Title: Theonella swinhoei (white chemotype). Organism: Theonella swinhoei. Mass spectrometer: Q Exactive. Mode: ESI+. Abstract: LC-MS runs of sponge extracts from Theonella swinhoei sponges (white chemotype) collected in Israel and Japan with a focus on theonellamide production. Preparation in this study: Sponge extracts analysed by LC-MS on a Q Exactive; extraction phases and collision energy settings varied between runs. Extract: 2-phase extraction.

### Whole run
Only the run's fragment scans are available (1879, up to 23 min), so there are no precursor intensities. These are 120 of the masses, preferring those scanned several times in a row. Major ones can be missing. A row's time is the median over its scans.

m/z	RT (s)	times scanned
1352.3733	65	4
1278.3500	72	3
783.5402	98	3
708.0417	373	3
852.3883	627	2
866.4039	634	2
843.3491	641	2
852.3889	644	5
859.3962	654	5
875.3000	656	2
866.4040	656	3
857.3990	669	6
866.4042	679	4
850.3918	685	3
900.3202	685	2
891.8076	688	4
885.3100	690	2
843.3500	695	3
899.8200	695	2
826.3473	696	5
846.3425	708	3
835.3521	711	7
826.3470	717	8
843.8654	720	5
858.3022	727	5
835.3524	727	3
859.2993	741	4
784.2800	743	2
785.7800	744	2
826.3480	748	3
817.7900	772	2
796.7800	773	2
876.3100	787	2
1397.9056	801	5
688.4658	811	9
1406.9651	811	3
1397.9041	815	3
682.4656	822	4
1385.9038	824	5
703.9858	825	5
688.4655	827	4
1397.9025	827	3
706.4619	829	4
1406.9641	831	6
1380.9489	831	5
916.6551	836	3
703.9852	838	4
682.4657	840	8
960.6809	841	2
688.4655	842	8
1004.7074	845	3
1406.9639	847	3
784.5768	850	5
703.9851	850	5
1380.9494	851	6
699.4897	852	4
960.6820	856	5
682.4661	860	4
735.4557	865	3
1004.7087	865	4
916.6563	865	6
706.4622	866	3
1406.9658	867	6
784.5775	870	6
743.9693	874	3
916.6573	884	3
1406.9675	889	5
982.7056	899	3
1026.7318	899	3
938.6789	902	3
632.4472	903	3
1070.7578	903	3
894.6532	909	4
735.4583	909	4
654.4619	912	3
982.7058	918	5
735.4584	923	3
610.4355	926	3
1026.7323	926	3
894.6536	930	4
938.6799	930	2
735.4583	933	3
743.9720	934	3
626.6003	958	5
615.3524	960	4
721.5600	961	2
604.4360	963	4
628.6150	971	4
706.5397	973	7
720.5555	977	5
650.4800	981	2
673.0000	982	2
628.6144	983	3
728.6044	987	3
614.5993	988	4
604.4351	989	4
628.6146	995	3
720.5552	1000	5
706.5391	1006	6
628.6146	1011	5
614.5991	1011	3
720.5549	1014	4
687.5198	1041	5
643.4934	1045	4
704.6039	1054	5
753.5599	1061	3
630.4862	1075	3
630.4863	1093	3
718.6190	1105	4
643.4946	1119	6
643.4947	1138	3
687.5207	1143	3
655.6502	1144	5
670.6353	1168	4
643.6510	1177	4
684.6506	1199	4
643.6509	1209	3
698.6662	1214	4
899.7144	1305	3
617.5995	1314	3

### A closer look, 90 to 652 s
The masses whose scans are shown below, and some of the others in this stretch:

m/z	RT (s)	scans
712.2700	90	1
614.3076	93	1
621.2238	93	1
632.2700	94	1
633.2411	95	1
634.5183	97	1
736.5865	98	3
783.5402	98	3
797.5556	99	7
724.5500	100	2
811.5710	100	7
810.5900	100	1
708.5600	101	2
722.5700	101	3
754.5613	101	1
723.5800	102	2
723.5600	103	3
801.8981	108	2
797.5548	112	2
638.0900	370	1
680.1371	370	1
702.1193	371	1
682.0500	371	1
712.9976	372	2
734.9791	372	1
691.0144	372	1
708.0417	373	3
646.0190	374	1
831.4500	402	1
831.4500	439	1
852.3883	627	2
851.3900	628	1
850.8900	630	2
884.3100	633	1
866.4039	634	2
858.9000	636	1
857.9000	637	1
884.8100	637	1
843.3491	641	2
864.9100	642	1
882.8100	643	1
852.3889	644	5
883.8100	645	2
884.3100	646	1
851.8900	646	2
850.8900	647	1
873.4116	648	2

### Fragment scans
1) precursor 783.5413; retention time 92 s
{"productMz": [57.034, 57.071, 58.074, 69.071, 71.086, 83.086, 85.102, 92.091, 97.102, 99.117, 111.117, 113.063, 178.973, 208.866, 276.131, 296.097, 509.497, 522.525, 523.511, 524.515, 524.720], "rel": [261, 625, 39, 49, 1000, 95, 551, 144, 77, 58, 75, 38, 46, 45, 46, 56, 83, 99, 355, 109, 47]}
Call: Small ions: 111.117 C8H15+, 99.117 C7H15+, 97.102 C7H13+, 85.102 C6H13+, 83.086 C6H11+, 71.086 C5H11+, 57.034 C3H5O+.

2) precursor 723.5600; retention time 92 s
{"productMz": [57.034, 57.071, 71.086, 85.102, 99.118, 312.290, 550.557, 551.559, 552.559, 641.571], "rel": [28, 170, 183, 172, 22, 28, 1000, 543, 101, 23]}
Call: Small ions: 85.102 C6H13+, 71.086 C5H11+, 57.071 C4H9+.

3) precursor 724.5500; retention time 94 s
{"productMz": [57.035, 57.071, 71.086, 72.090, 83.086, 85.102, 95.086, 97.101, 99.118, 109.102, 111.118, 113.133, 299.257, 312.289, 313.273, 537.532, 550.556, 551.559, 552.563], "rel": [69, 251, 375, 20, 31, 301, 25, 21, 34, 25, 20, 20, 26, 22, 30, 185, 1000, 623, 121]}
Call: Small ions: 85.102 C6H13+, 71.086 C5H11+.

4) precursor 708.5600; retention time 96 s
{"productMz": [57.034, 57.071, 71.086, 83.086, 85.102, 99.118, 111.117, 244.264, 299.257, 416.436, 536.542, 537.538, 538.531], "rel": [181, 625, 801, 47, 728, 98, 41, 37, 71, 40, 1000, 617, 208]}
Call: Tentative composition C42H78NO5S+. (p = 0.51).
Assigned peaks: 57.034 = C3H5O+; 57.071 = C4H9+; 71.086 = C5H11+; 83.086 = C6H11+; 85.102 = C6H13+; 99.118 = C7H15+; 111.117 = C8H15+; 536.542 = C35H70NO2+

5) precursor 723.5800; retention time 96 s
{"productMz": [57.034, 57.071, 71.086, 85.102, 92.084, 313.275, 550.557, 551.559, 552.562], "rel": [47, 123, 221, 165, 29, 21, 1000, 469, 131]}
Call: Small ions: 85.102 C6H13+, 71.086 C5H11+. Candidate ion formulas, none certain: C42H80N2O5P+ 0.20.

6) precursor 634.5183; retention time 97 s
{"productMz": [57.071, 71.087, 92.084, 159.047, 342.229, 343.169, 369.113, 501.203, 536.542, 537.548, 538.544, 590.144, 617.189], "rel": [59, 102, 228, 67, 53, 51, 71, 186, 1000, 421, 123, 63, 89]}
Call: Tentative composition C35H73NO6P+. (p = 0.64).
Assigned peaks: 57.071 = C4H9+; 71.087 = C5H11+; 536.542 = C35H70NO2+ (H3PO4 lost)

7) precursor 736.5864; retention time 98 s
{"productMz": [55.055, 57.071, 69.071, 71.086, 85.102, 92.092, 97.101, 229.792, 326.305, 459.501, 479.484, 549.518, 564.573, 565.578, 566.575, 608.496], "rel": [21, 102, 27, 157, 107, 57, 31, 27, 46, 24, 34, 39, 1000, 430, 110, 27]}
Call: Small ions: 85.102 C6H13+, 71.086 C5H11+, 57.071 C4H9+.

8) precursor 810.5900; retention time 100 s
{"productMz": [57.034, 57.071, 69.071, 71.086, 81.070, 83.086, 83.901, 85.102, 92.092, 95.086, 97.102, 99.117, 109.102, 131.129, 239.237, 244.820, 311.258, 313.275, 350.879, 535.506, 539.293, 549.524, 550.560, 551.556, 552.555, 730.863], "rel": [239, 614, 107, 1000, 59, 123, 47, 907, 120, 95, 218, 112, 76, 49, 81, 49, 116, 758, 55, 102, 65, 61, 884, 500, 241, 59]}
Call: Small ions: 109.102 C8H13+, 99.117 C7H15+, 97.102 C7H13+, 95.086 C7H11+, 85.102 C6H13+, 83.086 C6H11+, 81.070 C6H9+, 71.086 C5H11+, 57.071 C4H9+, 57.034 C3H5O+.

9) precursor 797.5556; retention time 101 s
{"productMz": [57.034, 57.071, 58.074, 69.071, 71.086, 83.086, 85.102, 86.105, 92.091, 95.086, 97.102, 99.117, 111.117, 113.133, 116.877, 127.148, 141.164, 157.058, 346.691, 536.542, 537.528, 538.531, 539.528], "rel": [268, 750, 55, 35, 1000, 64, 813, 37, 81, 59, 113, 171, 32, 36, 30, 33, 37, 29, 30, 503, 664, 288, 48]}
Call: A weak lead: PI O-32:0, C41H81O12P, [M+H]+. (p = 0.60).
Assigned peaks: 57.034 = C3H5O+; 57.071 = C4H9+; 71.086 = C5H11+; 83.086 = C6H11+; 85.102 = C6H13+; 95.086 = C7H11+; 97.102 = C7H13+; 99.117 = C7H15+; 537.528 = C35H69O3+

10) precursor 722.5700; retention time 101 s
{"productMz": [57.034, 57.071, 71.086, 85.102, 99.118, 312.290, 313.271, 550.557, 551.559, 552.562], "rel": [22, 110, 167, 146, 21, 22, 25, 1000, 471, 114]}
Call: Small ions: 85.102 C6H13+, 71.086 C5H11+.

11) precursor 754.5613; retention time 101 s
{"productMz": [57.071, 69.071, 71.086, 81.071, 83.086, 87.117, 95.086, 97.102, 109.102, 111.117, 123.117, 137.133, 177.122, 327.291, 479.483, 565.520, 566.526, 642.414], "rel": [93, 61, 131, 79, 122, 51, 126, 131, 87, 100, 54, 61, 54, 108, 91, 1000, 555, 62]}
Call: phosphatidylglycerol (or its isomer BMP); PG 33:0; C39H77O10P; [M+NH4]+. Sum composition; the individual chains are not resolved.
Assigned peaks: 57.071 = C4H9+; 69.071 = C5H9+; 71.086 = C5H11+; 81.071 = C6H9+; 83.086 = C6H11+; 87.117 = C6H15+; 95.086 = C7H11+; 97.102 = C7H13+; 109.102 = C8H13+; 111.117 = C8H15+; 123.117 = C9H15+; 137.133 = C10H17+; 327.291 = C20H39O3+; 479.483 = C32H63O2+; 565.520 = C36H69O4+

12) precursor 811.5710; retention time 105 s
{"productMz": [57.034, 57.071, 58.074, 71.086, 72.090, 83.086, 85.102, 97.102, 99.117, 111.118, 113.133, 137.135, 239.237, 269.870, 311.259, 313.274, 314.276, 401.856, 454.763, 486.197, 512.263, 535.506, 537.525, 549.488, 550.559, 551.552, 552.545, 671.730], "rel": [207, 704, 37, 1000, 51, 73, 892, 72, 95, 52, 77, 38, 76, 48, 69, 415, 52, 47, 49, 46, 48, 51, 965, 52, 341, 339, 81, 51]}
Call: Small ions: 113.133 C8H17+, 111.118 C8H15+, 99.117 C7H15+, 97.102 C7H13+, 85.102 C6H13+, 83.086 C6H11+, 71.086 C5H11+, 57.071 C4H9+, 57.034 C3H5O+.

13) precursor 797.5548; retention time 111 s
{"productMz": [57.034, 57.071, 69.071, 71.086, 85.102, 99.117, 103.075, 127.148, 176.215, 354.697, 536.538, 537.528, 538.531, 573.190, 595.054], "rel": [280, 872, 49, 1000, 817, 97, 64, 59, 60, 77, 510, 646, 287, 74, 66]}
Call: A weak lead: PI O-32:0, C41H81O12P, [M+H]+. (p = 0.60).
Assigned peaks: 57.034 = C3H5O+; 57.071 = C4H9+; 69.071 = C5H9+; 71.086 = C5H11+; 85.102 = C6H13+; 99.117 = C7H15+; 103.075 = C5H11O2+; 127.148 = C9H19+; 537.528 = C35H69O3+

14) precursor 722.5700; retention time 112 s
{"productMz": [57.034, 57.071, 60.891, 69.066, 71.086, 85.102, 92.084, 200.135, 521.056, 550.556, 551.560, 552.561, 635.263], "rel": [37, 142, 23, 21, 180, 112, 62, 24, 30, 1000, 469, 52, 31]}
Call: Small ions: 85.102 C6H13+, 71.086 C5H11+, 57.071 C4H9+.

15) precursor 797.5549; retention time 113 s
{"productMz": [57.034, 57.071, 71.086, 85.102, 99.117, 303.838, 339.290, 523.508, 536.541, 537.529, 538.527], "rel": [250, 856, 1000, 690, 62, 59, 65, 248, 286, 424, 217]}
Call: A weak lead: PI O-32:0, C41H81O12P, [M+H]+. (p = 0.60).
Assigned peaks: 57.034 = C3H5O+; 57.071 = C4H9+; 71.086 = C5H11+; 85.102 = C6H13+; 99.117 = C7H15+; 339.290 = C21H39O3+

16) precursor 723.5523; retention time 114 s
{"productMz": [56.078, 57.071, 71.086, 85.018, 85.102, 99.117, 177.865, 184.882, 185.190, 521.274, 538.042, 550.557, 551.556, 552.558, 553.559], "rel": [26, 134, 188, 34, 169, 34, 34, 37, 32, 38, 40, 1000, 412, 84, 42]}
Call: Small ions: 85.102 C6H13+, 71.086 C5H11+, 57.071 C4H9+. Candidate ion formulas, none certain: C41H75N2O8+ 0.47.

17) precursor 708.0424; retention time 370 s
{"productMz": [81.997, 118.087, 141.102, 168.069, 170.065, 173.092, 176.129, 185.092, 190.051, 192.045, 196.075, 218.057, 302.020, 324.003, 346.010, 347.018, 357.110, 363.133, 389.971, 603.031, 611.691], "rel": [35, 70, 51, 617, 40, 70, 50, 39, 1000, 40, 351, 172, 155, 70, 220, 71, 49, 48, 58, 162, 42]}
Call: Small ions: 173.092 C7H13N2O3+, 118.087 C5H12NO2+.

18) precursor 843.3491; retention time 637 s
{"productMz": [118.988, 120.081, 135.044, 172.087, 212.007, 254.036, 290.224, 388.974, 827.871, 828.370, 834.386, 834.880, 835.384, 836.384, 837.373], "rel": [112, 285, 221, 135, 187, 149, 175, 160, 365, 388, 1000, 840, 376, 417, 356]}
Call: Small ions: 172.087 C10H10N3+, 120.081 C8H10N+. Commonly read as 120.081 (phenylalanine immonium), though other structures fit.

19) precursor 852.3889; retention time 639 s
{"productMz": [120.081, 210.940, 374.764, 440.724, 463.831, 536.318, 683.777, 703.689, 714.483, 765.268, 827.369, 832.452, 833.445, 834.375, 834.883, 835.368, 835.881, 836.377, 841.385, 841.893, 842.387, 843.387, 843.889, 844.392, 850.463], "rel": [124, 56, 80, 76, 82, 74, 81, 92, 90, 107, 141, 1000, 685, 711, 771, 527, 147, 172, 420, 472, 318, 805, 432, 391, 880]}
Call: Neutral losses: NH3 to 835.368. Small ions: 120.081 C8H10N+.

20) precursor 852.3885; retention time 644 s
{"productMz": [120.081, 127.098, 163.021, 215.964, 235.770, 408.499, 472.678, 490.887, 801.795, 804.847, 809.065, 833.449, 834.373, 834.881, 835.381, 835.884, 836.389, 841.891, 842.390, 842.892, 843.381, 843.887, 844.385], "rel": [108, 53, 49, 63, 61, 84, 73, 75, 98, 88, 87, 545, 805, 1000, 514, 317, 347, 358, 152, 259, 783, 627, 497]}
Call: Small ions: 127.098 C5H11N4+, 120.081 C8H10N+.

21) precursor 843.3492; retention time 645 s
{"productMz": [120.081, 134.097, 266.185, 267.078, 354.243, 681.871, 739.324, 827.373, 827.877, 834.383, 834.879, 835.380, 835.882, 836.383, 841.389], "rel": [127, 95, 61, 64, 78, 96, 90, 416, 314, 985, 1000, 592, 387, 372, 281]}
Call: Small ions: 134.097 C9H12N+, 120.081 C8H10N+.

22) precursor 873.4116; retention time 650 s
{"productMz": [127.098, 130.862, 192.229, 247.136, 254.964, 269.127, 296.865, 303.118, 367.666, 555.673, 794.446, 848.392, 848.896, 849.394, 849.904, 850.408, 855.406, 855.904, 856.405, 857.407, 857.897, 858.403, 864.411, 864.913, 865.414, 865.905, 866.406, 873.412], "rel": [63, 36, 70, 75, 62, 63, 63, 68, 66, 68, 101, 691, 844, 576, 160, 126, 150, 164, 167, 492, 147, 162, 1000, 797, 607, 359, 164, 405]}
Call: Neutral losses: H2O to 855.406. Small ions: 127.098 C5H11N4+.

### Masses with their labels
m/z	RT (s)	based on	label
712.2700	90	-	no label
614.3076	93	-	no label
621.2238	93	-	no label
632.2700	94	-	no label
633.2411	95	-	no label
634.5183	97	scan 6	tentatively C35H73NO6P+
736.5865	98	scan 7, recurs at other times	no label (perhaps background, or a peak's tail)
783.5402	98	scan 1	no label
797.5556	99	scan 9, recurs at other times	tentatively PI O-32:0, C41H81O12P [M+H]+ (perhaps background, or a peak's tail)
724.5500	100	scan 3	no label
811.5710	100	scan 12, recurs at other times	no label (perhaps background, or a peak's tail)
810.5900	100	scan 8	no label
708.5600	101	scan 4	tentatively C42H78NO5S+
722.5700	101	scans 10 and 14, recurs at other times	no label (perhaps background, or a peak's tail)
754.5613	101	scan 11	PG 33:0 or its isomer BMP, C39H77O10P [M+NH4]+
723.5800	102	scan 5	no label
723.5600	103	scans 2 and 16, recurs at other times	no label (perhaps background, or a peak's tail)
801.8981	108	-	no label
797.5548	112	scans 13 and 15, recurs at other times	tentatively PI O-32:0, C41H81O12P [M+H]+ (perhaps background, or a peak's tail)
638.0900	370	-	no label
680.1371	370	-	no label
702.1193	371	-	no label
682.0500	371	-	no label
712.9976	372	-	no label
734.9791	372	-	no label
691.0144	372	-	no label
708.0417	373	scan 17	no label
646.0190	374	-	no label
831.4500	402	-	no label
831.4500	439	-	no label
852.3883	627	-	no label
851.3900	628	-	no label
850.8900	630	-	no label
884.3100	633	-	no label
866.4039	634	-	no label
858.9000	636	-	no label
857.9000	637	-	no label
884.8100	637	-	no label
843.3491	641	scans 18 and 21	no label
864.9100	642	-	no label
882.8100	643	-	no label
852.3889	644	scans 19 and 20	no label
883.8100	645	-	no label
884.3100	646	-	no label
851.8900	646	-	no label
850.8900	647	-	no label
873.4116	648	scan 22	no label